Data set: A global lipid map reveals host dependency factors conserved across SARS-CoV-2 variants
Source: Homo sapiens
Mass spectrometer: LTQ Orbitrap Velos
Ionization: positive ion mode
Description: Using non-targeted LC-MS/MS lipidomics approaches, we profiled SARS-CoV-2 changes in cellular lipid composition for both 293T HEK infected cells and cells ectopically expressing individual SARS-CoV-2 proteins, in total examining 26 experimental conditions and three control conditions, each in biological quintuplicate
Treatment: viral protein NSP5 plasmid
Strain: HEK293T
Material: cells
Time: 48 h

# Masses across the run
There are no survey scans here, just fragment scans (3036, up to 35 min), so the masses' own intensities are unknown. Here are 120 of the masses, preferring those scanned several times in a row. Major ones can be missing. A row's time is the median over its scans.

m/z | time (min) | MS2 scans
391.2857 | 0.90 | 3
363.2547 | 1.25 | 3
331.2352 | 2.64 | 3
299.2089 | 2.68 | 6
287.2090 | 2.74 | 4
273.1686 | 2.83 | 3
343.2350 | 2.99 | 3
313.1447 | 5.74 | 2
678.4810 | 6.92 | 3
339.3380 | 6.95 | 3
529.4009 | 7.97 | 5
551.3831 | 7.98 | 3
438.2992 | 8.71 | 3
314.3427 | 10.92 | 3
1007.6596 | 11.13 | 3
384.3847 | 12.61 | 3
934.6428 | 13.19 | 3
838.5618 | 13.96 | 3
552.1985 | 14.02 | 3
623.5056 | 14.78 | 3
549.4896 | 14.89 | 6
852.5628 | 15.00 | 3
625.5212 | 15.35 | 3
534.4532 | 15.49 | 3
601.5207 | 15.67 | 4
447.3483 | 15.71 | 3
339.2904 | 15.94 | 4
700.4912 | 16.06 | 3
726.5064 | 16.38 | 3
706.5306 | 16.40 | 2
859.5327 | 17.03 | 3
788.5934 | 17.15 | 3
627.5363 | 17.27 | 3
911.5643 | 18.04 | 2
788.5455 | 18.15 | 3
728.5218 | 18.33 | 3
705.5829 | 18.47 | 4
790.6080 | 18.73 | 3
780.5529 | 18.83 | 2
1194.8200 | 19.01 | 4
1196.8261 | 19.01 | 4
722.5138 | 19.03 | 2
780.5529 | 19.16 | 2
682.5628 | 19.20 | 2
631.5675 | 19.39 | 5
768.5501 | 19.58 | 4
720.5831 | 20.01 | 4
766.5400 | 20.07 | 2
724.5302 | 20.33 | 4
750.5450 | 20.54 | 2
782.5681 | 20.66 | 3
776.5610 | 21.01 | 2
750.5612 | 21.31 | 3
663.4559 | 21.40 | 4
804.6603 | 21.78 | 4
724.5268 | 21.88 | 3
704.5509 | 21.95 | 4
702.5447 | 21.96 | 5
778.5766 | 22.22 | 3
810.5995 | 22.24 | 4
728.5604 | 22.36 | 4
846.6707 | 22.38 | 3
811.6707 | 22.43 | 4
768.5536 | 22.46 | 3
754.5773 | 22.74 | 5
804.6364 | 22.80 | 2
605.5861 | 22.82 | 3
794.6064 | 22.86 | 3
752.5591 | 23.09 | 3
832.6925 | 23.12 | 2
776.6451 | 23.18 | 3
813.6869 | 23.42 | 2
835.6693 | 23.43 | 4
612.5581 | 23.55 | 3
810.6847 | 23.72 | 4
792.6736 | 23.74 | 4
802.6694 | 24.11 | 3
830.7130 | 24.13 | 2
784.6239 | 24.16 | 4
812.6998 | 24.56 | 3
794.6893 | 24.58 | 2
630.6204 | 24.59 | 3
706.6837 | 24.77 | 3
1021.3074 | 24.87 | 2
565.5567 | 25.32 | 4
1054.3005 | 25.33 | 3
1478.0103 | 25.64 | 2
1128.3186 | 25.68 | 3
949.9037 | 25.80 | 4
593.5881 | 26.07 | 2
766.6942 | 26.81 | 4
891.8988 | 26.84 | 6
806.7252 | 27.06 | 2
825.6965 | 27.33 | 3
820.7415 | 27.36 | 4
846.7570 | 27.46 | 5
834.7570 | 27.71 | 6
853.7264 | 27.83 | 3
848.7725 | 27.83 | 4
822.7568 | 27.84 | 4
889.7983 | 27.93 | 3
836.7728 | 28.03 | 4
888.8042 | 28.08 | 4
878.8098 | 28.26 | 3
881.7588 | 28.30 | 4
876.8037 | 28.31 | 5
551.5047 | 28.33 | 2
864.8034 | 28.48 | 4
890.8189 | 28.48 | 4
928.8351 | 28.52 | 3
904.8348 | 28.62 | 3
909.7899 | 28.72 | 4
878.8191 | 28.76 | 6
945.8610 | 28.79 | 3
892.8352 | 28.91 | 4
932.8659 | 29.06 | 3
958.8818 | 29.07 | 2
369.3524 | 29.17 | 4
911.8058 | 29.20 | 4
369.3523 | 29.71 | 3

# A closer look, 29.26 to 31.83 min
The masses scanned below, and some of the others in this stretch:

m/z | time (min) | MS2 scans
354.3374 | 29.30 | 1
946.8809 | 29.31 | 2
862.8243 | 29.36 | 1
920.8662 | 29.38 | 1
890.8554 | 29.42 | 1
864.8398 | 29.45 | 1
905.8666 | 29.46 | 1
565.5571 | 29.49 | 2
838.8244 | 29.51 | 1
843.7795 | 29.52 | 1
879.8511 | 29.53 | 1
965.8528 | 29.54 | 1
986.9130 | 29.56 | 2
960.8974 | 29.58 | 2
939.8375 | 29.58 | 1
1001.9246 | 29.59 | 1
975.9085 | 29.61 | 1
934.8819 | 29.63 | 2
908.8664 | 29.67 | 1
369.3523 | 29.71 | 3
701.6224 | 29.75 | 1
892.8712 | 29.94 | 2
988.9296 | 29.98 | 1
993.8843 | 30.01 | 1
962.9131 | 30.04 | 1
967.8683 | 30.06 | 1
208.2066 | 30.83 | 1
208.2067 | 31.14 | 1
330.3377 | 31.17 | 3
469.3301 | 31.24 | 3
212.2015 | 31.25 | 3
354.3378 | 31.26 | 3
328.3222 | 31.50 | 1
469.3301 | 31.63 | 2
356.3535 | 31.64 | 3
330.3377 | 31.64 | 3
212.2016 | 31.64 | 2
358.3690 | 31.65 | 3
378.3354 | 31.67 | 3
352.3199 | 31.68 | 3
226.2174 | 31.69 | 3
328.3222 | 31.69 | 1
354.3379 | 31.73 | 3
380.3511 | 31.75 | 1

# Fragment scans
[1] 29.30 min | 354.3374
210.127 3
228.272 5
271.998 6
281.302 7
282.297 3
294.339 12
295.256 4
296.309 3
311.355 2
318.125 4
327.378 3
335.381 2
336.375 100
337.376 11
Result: Tentative composition C22H44NO2+. Much of the strong signal is not assigned to this ion.

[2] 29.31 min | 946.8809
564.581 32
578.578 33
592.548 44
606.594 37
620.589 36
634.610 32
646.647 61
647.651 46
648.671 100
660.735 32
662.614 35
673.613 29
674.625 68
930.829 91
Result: Tentative composition C60H116NO6+.

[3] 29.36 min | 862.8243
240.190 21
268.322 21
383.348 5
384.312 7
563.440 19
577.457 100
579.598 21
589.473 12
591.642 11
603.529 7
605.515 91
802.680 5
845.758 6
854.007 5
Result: Tentative composition C55H108NO5+. Much of the strong signal is not assigned to this ion.

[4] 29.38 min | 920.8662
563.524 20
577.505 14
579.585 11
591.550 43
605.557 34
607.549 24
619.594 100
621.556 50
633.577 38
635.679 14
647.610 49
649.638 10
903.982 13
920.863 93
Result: Composition C58H114NO6+; not identified further.

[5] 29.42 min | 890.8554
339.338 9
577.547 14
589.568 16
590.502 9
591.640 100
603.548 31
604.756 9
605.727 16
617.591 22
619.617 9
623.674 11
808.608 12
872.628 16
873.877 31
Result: Tentative composition C57H112NO5+.

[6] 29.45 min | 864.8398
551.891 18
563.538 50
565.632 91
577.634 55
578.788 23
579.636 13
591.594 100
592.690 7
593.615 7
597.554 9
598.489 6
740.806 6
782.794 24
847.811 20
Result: Tentative composition C55H110NO5+.

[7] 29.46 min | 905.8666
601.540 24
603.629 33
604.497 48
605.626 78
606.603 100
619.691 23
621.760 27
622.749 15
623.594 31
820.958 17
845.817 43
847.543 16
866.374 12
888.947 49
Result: Tentative composition C57H113N2O5+. This ion alone may not settle the call.

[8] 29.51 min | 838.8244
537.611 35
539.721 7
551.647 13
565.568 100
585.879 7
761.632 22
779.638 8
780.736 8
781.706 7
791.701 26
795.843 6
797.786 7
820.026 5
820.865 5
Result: Tentative composition C53H108NO5+. This scan alone may not settle the call.

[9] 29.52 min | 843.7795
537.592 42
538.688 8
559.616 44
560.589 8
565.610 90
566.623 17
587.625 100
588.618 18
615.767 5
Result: Tentative composition C53H104NaO5+. This ion alone may not settle the call.

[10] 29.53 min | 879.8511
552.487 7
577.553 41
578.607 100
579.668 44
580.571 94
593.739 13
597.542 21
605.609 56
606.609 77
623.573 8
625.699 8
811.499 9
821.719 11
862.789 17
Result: Tentative composition C55H111N2O5+. This ion alone may not settle the call.

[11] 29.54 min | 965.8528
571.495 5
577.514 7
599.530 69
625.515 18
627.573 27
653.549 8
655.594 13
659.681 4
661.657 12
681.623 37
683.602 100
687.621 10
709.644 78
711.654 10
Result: Tentative composition C61H114NaO6+. This scan alone may not settle the call.

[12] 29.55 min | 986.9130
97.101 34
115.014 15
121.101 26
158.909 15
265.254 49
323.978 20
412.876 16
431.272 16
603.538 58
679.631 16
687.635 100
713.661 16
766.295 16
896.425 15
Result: triacylglycerol; TG 60:3; C63H116O6; [M+NH4]+.
Assigned peaks:
97.101 C7H13+
121.101 C9H13+
265.254 C18H33O+
603.538 C39H71O4+

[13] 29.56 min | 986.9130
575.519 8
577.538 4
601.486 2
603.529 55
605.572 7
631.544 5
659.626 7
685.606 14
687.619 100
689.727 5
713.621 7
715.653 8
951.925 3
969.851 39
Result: Composition C63H120NO6+; not identified further.

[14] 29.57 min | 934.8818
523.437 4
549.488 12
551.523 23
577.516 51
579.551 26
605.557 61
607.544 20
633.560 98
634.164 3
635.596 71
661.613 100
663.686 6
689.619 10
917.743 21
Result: Ion C59H116NO6+, likely [M+NH4]+ of C59H112O6; structure open.

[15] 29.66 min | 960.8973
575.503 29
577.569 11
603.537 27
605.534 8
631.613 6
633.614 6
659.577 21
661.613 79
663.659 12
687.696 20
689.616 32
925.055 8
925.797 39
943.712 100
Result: triacylglycerol; TG 58:2; C61H114O6; [M+NH4]+.
Assigned peaks:
603.537 C39H71O4+
661.613 C43H81O4+

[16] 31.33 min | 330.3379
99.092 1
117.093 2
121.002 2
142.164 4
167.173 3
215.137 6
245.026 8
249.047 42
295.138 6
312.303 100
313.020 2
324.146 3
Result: Composition C20H44NO2+; not identified further.

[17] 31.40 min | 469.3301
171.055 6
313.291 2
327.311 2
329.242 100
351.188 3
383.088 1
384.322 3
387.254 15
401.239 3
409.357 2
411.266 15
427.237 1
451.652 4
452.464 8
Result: Tentative composition C28H46NaO4+. This scan alone may not settle the call.

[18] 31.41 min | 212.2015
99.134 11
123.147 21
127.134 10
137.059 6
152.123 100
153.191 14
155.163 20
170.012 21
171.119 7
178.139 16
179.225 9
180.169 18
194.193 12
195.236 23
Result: Tentative composition C13H26NO+. Much of the strong signal is not assigned to this ion.

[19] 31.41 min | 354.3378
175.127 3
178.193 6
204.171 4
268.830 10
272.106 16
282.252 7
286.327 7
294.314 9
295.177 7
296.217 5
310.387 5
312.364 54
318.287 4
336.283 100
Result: Tentative composition C22H44NO2+. Much of the strong signal is not assigned to this ion.

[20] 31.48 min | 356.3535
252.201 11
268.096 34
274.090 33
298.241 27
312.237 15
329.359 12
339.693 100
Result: Tentative composition C22H46NO2+. Much of the strong signal is not assigned to this ion.

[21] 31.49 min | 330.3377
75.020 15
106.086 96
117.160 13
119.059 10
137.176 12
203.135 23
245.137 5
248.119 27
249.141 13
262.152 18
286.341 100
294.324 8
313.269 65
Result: Composition C20H44NO2+; not identified further. Much of the strong signal is not assigned to this ion.

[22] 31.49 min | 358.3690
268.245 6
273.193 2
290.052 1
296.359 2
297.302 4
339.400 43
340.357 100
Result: Ion C22H48NO2+, likely [M+H]+ of C22H47NO2; structure open.
Assigned peaks:
340.357 C22H46NO+ (H2O lost)

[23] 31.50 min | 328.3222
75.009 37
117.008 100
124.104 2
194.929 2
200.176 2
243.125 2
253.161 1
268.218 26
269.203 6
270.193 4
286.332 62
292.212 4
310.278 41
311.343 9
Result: Tentative composition C20H42NO2+. Much of the strong signal is not assigned to this ion.

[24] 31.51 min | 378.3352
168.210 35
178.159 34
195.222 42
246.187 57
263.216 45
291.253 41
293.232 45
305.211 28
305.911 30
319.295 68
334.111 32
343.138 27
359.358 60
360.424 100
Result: Tentative composition C22H45NNaO2+. This ion alone may not settle the call. Much of the strong signal is not assigned to this ion.

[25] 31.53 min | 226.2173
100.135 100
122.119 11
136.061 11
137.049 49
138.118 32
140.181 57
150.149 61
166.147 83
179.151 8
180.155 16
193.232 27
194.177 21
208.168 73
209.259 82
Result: Tentative composition C14H28NO+. This scan alone may not settle the call. Much of the strong signal is not assigned to this ion.

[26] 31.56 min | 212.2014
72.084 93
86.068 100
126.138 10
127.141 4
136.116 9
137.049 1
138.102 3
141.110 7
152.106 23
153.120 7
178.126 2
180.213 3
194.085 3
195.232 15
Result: Tentative composition C13H26NO+. This scan alone may not settle the call. Much of the strong signal is not assigned to this ion.

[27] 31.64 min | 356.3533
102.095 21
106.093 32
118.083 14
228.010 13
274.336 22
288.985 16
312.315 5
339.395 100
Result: Composition C22H46NO2+; not identified further.

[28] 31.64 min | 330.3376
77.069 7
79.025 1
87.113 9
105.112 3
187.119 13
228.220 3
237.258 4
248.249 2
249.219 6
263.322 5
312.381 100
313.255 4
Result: Composition C20H44NO2+; not identified further. Much of the strong signal is not assigned to this ion.

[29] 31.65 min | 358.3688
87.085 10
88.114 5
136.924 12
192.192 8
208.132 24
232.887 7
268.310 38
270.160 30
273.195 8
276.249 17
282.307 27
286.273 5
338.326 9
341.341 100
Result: Composition C22H48NO2+; not identified further.

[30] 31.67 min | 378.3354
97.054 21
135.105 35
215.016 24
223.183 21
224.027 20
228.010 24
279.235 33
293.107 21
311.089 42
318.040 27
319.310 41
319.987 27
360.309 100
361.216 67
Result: Tentative composition C22H45NNaO2+. This ion alone may not settle the call. Much of the strong signal is not assigned to this ion.

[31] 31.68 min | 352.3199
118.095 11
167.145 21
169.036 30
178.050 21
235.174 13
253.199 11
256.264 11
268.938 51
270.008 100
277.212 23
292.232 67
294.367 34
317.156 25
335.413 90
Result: Tentative composition C20H43NNaO2+. This ion alone may not settle the call. Much of the strong signal is not assigned to this ion.

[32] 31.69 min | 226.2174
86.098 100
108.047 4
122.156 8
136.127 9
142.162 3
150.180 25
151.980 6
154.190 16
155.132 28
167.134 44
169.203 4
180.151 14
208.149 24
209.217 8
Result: Tentative composition C14H28NO+. This scan alone may not settle the call. Much of the strong signal is not assigned to this ion.

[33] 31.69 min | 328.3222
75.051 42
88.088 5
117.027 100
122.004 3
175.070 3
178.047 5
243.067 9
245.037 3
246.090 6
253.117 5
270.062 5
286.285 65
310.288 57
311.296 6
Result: Tentative composition C20H42NO2+. Much of the strong signal is not assigned to this ion.

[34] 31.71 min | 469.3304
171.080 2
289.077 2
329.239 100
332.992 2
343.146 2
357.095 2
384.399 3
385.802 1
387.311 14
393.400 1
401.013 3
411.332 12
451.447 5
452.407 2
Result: Tentative composition C28H46NaO4+. This scan alone may not settle the call. Much of the strong signal is not assigned to this ion.

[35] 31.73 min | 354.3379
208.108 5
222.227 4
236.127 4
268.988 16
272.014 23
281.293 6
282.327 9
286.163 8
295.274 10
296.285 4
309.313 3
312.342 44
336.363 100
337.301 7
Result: Tentative composition C22H44NO2+. Much of the strong signal is not assigned to this ion.

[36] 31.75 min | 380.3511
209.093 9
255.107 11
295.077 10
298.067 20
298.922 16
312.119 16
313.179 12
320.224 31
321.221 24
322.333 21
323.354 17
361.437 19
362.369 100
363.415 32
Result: Tentative composition C22H47NNaO2+. This ion alone may not settle the call. Much of the strong signal is not assigned to this ion.

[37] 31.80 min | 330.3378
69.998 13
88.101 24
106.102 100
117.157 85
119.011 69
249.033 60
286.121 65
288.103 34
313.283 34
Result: Tentative composition C20H44NO2+. Much of the strong signal is not assigned to this ion.

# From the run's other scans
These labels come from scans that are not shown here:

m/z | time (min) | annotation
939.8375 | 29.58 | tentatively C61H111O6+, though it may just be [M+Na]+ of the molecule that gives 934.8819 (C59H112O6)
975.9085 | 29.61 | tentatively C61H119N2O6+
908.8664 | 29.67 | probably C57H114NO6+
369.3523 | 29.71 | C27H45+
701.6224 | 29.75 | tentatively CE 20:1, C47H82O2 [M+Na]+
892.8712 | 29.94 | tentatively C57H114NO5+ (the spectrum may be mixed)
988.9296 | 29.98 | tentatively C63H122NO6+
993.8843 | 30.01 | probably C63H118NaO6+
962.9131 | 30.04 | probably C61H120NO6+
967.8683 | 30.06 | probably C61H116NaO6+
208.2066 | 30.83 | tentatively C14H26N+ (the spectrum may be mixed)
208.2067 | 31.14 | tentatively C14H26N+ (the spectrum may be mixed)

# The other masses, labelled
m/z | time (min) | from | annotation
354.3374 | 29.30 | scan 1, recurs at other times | tentatively C22H44NO2+ (the spectrum may be mixed) (perhaps background, or a peak's tail)
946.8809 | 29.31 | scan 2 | tentatively C60H116NO6+
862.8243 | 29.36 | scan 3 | tentatively C55H108NO5+ (the spectrum may be mixed)
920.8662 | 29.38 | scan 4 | probably C58H114NO6+
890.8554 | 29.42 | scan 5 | tentatively C57H112NO5+
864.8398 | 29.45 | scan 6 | tentatively C55H110NO5+
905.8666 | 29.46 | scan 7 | tentatively C57H113N2O5+
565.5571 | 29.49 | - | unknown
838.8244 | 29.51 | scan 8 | tentatively C53H108NO5+
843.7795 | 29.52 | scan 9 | tentatively C53H104NaO5+
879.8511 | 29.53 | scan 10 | tentatively C55H111N2O5+
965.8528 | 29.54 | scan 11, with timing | probably [M+Na]+ of the molecule that gives 960.8974 (TG 58:2)
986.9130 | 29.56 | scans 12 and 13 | TG 60:3, C63H116O6 [M+NH4]+
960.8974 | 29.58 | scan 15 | TG 58:2, C61H114O6 [M+NH4]+
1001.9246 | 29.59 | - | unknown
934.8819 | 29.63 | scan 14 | probably C59H112O6 [M+NH4]+
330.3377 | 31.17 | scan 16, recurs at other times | C20H44NO2+ (perhaps background, or a peak's tail)
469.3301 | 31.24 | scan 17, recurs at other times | tentatively C28H46NaO4+ (perhaps background, or a peak's tail)
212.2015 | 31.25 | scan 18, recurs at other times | tentatively C13H26NO+ (the spectrum may be mixed) (perhaps background, or a peak's tail)
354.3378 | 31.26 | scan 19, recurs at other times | tentatively C22H44NO2+ (the spectrum may be mixed) (perhaps background, or a peak's tail)
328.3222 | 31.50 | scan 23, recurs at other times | tentatively C20H42NO2+ (the spectrum may be mixed) (perhaps background, or a peak's tail)
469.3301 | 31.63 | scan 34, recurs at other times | tentatively C28H46NaO4+ (the spectrum may be mixed) (perhaps background, or a peak's tail)
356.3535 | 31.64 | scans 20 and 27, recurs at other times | tentatively C22H46NO2+ (the spectrum may be mixed) (perhaps background, or a peak's tail)
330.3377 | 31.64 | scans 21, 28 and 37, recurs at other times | probably C20H44NO2+ (the spectrum may be mixed) (perhaps background, or a peak's tail)
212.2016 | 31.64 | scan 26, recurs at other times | tentatively C13H26NO+ (the spectrum may be mixed) (perhaps background, or a peak's tail)
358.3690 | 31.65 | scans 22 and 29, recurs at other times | probably C22H47NO2 [M+H]+ (perhaps background, or a peak's tail)
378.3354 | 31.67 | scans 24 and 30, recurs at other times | tentatively C22H45NNaO2+ (the spectrum may be mixed) (perhaps background, or a peak's tail)
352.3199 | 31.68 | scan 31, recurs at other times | tentatively C20H43NNaO2+ (the spectrum may be mixed) (perhaps background, or a peak's tail)
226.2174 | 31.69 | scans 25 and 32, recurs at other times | tentatively C14H28NO+ (the spectrum may be mixed) (perhaps background, or a peak's tail)
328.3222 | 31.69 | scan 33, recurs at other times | tentatively C20H42NO2+ (the spectrum may be mixed) (perhaps background, or a peak's tail)
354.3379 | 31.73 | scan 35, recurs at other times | tentatively C22H44NO2+ (the spectrum may be mixed) (perhaps background, or a peak's tail)
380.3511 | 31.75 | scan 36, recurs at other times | tentatively C22H47NNaO2+ (the spectrum may be mixed) (perhaps background, or a peak's tail)

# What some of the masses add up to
- At 29.58 min, 2 masses probably come from one molecule, TG 58:2 (C61H114O6): 960.8974 [M+NH4]+ and 965.8528 [M+Na]+.